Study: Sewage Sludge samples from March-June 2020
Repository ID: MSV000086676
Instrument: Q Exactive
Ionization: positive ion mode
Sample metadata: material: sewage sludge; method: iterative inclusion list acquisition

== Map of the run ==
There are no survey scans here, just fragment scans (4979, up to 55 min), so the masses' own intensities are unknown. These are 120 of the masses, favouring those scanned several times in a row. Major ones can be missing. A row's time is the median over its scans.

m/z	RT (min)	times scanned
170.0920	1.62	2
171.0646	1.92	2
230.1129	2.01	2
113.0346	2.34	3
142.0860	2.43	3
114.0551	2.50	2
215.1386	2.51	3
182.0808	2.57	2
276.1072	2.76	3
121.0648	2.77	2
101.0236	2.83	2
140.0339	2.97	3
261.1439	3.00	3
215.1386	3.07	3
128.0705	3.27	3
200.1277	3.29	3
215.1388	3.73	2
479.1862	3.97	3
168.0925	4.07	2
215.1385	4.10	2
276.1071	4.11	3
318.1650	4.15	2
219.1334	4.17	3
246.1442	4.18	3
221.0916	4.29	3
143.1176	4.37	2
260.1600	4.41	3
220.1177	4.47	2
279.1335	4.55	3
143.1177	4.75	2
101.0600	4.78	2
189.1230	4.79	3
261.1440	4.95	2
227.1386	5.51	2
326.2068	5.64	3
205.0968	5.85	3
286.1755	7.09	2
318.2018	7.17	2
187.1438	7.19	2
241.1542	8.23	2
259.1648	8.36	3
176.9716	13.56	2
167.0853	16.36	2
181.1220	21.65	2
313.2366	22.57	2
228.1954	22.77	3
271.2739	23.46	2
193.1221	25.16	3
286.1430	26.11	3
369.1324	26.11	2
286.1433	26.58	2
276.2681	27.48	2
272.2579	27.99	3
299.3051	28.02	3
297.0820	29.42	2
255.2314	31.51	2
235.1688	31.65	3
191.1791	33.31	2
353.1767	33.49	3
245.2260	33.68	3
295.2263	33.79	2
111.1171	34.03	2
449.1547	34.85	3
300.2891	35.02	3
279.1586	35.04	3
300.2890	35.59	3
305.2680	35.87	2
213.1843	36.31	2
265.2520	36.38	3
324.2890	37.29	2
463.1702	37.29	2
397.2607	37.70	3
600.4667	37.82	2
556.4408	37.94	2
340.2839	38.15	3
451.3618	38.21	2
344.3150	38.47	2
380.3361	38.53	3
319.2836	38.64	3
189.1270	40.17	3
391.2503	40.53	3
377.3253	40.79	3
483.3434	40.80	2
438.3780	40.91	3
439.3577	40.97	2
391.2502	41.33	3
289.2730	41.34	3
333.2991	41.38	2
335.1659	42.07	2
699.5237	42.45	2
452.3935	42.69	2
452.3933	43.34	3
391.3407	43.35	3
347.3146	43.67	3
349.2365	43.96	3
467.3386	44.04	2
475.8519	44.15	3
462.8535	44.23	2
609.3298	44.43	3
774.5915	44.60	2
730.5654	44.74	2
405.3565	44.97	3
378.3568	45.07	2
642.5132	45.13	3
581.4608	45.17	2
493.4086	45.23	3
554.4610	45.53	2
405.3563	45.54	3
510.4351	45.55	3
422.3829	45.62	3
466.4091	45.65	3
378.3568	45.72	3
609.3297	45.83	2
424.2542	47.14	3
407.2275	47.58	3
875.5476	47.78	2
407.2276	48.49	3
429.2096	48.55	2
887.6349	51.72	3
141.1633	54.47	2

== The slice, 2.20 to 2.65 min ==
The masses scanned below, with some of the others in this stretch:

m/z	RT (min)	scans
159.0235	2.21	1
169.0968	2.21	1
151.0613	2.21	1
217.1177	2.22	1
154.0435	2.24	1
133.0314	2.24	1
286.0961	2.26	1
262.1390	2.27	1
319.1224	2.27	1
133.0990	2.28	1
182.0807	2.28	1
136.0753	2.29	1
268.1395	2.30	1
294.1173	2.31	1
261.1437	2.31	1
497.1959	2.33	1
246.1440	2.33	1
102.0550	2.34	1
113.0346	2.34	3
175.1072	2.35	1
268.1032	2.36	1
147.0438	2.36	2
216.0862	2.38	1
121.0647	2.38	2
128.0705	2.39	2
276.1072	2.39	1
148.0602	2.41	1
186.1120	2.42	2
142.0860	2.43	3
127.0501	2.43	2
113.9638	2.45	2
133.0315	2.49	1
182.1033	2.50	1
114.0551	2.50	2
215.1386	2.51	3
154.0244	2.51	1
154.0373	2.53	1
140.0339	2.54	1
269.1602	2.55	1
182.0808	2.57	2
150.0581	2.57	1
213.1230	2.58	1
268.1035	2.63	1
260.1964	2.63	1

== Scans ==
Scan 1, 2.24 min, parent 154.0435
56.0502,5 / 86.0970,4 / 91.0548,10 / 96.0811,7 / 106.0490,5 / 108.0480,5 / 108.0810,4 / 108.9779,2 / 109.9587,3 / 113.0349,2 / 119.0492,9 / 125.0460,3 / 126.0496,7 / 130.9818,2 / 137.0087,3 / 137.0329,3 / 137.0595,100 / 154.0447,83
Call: Low-mass fragments fit 91.0548 C7H7+.

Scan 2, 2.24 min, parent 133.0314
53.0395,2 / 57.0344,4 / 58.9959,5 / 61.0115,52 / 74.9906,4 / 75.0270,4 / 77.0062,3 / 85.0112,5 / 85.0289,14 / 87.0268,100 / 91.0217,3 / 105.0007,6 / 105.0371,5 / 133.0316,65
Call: Likely formula C5H8O2S ([M+H]+, ion C5H9O2S+).
Structure candidates for C5H8O2S [M+H]+, most likely first:
  3-methylsulfanyloxolan-2-one, CSC1CCOC1=O: 0.42
  not listed: 0.58

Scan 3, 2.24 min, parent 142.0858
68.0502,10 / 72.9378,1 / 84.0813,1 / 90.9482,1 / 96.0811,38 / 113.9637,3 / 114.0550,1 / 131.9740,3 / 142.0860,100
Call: The ion is C7H12NO2+. Likely class: Carboxylic acids and derivatives.

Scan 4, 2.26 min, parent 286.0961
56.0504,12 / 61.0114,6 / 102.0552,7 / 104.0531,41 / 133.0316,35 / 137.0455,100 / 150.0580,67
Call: Ion formula probably C10H14N5O5+. The selected precursor is its M+2 isotope peak.

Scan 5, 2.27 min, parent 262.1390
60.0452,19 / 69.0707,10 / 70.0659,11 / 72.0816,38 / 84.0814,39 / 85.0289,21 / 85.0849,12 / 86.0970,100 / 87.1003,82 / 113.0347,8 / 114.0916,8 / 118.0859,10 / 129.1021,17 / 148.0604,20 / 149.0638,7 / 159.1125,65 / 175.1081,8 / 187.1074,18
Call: Neutral losses: C2H5NO2 to 187.1074. Likely formula C10H19N3O5 ([M+H]+, ion C10H20N3O5+). Likely class: Carboxylic acids and derivatives.
Structure candidates for C10H19N3O5 [M+H]+, most likely first:
  Ser-Val-Gly, CC(C)C(NC(=O)C(N)CO)C(=O)NCC(=O)O: 0.04
  Ser-Gly-Val, CC(C)C(NC(=O)CNC(=O)C(N)CO)C(=O)O: 0.04
  CCCC(NC(=O)C(N)CO)C(=O)NCC(=O)O (in silico): 0.04
  not listed: 0.88

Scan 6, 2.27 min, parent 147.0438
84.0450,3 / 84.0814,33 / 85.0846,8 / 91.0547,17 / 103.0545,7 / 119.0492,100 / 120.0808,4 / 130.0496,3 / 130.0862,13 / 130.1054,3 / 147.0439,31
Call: Neutral losses: CO to 119.0492. Low-mass fragments fit 119.0492 C8H7O+, 103.0545 C8H7+, 91.0547 C7H7+, 84.0814 C5H10N+. Possible markers: 91.0547 (benzyl or tropylium), 84.0814 (lysine or pipecolate immonium).

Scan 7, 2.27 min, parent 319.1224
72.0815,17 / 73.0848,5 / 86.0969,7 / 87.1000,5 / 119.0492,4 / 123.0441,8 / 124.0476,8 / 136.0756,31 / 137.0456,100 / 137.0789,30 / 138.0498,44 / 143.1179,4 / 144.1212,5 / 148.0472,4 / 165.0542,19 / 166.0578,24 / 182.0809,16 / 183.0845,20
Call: Low-mass fragments fit 136.0756 C8H10NO+, 123.0441 C7H7O2+, 86.0969 C5H12N+. Possible markers: 136.0756 (tyrosine immonium).

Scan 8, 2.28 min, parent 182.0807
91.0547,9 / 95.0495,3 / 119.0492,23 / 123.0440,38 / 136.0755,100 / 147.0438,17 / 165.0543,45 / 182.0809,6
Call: The ion is C9H12NO3+. Likely class: Carboxylic acids and derivatives.

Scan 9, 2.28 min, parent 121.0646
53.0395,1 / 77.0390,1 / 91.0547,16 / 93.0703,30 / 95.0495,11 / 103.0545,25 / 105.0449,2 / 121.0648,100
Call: The ion is C8H9O+.

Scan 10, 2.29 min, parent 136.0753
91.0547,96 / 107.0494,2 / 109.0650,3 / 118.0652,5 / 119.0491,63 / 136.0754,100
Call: The ion is C8H10NO+. May be an in-source fragment.

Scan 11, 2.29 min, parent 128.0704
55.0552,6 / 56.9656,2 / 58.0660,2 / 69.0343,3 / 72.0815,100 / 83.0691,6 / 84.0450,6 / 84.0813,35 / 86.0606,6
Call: The ion is C6H10NO2+.

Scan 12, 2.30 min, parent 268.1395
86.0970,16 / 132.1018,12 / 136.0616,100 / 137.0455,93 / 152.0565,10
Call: Likely formula C11H17N5O3 ([M+H]+, ion C11H18N5O3+).

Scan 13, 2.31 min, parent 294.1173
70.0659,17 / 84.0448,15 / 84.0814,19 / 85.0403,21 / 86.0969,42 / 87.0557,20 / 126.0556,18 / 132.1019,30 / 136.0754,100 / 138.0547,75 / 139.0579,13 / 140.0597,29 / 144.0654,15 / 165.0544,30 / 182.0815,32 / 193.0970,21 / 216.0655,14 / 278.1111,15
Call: [M+H]+ of C11H19NO8; probably N-Acetylmuramic Acid, CC(=O)NC1C(O)OC(CO)C(O)C1OC(C)C(=O)O or a near isomer. This scan alone may not settle the call.
Structure candidates for C11H19NO8 [M+H]+, most likely first:
  N-Acetylmuramic Acid, CC(=O)NC1C(O)OC(CO)C(O)C1OC(C)C(=O)O: 0.52
  not listed: 0.48

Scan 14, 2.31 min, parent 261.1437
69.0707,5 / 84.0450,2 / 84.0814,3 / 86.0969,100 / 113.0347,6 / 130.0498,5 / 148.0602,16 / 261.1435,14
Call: Neutral formula C11H20N2O5 ([M+H]+); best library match Leu-Glu, SMILES N(C(=O)C(N)CC(C)C)C(CCC(=O)O)C(=O)O. Alternative with the same formula: Isoleucylglutamate (CCC(C)C(N)C(=O)NC(CCC(=O)O)C(=O)O).

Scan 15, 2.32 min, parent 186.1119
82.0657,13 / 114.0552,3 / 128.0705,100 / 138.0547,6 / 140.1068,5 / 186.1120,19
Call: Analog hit: a known compound | CCC(C)C(NC(C)CC(C)=O)C(=O)O | [M+H]+ | delta -30.0470 | -C2H6. So [M+H]+ of C9H15NO3. Treat the relationship as a lead only.

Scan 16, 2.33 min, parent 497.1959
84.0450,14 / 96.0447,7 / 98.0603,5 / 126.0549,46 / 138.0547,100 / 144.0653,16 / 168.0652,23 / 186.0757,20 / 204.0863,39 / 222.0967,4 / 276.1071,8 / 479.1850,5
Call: (NAG)(NAM)-None, C19H32N2O13, [M+H]+, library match (level 2). SMILES CC(=O)NC1C(OC2C(CO)OC(O)C(NC(C)=O)C2OC(C)C(=O)O)OC(CO)C(O)C1O. Belongs to Organooxygen compounds.

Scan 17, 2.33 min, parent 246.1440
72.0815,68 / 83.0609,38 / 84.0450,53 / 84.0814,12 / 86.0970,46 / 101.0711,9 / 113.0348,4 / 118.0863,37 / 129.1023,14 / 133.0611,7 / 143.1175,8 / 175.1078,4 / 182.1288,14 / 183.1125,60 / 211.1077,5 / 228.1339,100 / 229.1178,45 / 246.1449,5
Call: Likely formula C10H19N3O4 ([M+H]+, ion C10H20N3O4+). Likely class: Carboxylic acids and derivatives.
Structure candidates for C10H19N3O4 [M+H]+, most likely first:
  Glutaminyl-Valine, CC(C)C(NC(=O)C(N)CCC(N)=O)C(=O)O: 0.45
  not listed: 0.55

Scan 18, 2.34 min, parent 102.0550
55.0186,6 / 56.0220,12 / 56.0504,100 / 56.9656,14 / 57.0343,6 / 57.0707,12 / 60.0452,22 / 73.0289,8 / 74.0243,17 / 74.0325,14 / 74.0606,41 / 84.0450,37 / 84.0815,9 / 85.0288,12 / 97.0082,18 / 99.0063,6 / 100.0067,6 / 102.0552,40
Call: Neutral losses: H2O to 84.0450, CO to 74.0606, C2H2O to 60.0452, CH2O2 to 56.0504. Tentatively Homoserine lactone, NC1CCOC1=O (C4H7NO2, [M+H]+). Likely class: Carboxylic acids and derivatives.
Structure candidates, most likely first:
  Homoserine lactone, NC1CCOC1=O as [M+H]+: 0.65
  Homoserine, NC(CCO)C(=O)O as [M+H-H2O]+: 0.04
  not listed: 0.31

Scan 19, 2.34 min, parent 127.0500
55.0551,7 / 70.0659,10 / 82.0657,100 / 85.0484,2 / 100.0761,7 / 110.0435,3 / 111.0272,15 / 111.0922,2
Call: Ion formula probably C5H7N2O2+. The call may need more than this one scan. Some main peaks are unassigned, so the spectrum may be mixed.

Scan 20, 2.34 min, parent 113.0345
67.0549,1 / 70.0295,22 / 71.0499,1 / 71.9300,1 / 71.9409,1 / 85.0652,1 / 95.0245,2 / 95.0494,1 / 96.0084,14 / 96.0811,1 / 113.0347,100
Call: Neutral losses: NH3 to 96.0084, HNCO to 70.0295. [M+H]+ of C4H4N2O2, probably Uracil, O=c1cc[nH]c(=O)[nH]1. Likely class: Diazines.
Structure candidates for C4H4N2O2 [M+H]+, most likely first:
  Uracil, O=c1cc[nH]c(=O)[nH]1: 0.79
  not listed: 0.21

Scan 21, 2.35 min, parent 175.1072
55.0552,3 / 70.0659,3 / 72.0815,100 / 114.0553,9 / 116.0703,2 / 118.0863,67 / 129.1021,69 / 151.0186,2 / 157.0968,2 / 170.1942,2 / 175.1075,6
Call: Putatively Gly-Val (C7H14N2O3, [M+H]+): CC(C)C(N=C(O)CN)C(=O)O Could also be CC(CC(N)=O)NC(C)C(=O)O. Belongs to Organic acids and derivatives / Carboxylic acids and derivatives.

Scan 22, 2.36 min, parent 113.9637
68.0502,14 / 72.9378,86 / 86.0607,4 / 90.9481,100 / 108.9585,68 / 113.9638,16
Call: Reads as iron adduct ion (FeC2H4NO+).

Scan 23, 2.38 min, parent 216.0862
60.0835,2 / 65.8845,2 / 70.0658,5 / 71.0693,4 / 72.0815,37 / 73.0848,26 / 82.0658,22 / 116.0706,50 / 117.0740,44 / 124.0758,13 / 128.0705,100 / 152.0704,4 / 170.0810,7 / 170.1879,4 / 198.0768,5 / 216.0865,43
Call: Likely formula C9H13NO5 ([M+H]+, ion C9H14NO5+). Likely class: Carboxylic acids and derivatives.
Structure candidates for C9H13NO5 [M+H]+, most likely first:
  O=C(O)C(=O)CCN1CCCC1C(=O)O (in silico): 0.18
  Succinyl-L-proline, O=C(O)CCC(=O)N1CCCC1C(=O)O: 0.07
  not listed: 0.75

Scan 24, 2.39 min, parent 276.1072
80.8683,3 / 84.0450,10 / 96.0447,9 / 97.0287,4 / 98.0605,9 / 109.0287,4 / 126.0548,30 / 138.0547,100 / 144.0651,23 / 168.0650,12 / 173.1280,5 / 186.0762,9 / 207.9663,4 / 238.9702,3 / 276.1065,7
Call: Comes out with scan 13, and together they fit one molecule, C11H19NO8, as [M+H]+ there and [M+H-H2O]+ here. Neutral losses: C5H8O4 to 144.0651. [M+H-H2O]+ of C11H19NO8; probably N-Acetylmuramic Acid, CC(=O)NC1C(O)OC(CO)C(O)C1OC(C)C(=O)O or a near isomer. Likely class: Organooxygen compounds.
Structure candidates, most likely first:
  N-Acetylmuramic Acid, CC(=O)NC1C(O)OC(CO)C(O)C1OC(C)C(=O)O as [M+H-H2O]+: 0.46
  CC(O)=NC1C2OCC(O2)C(O)C1OC(C)C(=O)O as [M+H]+: 0.13
  not listed: 0.41

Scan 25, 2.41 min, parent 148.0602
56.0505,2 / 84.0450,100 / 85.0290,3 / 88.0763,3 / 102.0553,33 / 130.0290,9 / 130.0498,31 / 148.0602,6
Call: Neutral formula C5H9NO4 ([M+H]+); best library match glutamic acid, SMILES NC(CCC(=O)O)C(=O)O.

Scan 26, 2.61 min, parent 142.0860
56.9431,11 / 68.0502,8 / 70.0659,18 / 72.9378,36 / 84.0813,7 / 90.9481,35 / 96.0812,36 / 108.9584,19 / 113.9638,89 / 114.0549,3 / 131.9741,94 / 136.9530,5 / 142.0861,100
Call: Neutral losses: CH2O2 to 96.0812. Ion formula probably C7H12NO2+. Some main peaks are unassigned, so the spectrum may be mixed.

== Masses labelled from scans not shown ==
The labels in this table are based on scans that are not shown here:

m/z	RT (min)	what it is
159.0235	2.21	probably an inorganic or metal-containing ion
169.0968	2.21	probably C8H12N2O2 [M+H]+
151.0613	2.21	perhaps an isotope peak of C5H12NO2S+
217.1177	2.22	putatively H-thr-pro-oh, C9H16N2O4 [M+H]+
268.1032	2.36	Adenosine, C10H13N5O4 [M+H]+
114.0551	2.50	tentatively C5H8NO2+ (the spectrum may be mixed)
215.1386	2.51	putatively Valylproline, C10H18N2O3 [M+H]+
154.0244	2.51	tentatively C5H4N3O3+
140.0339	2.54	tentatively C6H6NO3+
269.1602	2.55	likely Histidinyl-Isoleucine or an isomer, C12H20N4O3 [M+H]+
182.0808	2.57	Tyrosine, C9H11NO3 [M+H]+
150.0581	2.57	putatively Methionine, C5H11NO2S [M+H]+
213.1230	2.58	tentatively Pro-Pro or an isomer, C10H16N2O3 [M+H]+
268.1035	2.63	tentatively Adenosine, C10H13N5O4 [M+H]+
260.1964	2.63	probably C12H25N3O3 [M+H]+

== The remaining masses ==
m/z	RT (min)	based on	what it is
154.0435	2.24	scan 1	unknown
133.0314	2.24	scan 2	probably C5H8O2S [M+H]+
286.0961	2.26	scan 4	perhaps an isotope peak of C10H14N5O5+
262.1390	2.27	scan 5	probably C10H19N3O5 [M+H]+
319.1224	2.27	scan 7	unknown
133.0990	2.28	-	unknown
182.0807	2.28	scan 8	C9H12NO3+
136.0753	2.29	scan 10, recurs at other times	C8H10NO+ (perhaps background, or a peak's tail)
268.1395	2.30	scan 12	probably C11H17N5O3 [M+H]+
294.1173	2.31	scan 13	likely N-Acetylmuramic Acid or an isomer, C11H19NO8 [M+H]+
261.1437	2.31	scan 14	putatively Leu-Glu or an isomer, C11H20N2O5 [M+H]+
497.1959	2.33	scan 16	putatively (NAG)(NAM)-None, C19H32N2O13 [M+H]+
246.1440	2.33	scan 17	probably C10H19N3O4 [M+H]+
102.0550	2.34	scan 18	tentatively Homoserine lactone, C4H7NO2 [M+H]+
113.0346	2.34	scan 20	likely Uracil, C4H4N2O2 [M+H]+
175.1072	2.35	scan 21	putatively Gly-Val or an isomer, C7H14N2O3 [M+H]+
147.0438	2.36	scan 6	unknown
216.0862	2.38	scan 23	probably C9H13NO5 [M+H]+
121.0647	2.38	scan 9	C8H9O+
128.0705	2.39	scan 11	C6H10NO2+
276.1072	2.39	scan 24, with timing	probably [M+H-H2O]+ of the molecule that gives 294.1173 (likely N-Acetylmuramic Acid or an isomer)
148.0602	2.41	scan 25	putatively glutamic acid, C5H9NO4 [M+H]+
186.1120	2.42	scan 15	probably C9H15NO3 [M+H]+
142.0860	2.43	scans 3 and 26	C7H12NO2+
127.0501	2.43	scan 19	tentatively C5H7N2O2+ (the spectrum may be mixed)
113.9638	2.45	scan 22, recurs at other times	probably an iron adduct ion (perhaps background, or a peak's tail)
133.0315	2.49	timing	probably [M+H-NH3]+ of the molecule that gives 150.0581 (putatively Methionine)
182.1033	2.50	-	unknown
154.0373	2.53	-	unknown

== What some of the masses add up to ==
- At 2.31 min, 2 masses probably come from one molecule, likely N-Acetylmuramic Acid or an isomer (C11H19NO8): 294.1173 [M+H]+ and 276.1072 [M+H-H2O]+.
- At 2.57 min, 2 masses probably come from one molecule, putatively Methionine (C5H11NO2S): 150.0581 [M+H]+ and 133.0315 [M+H-NH3]+.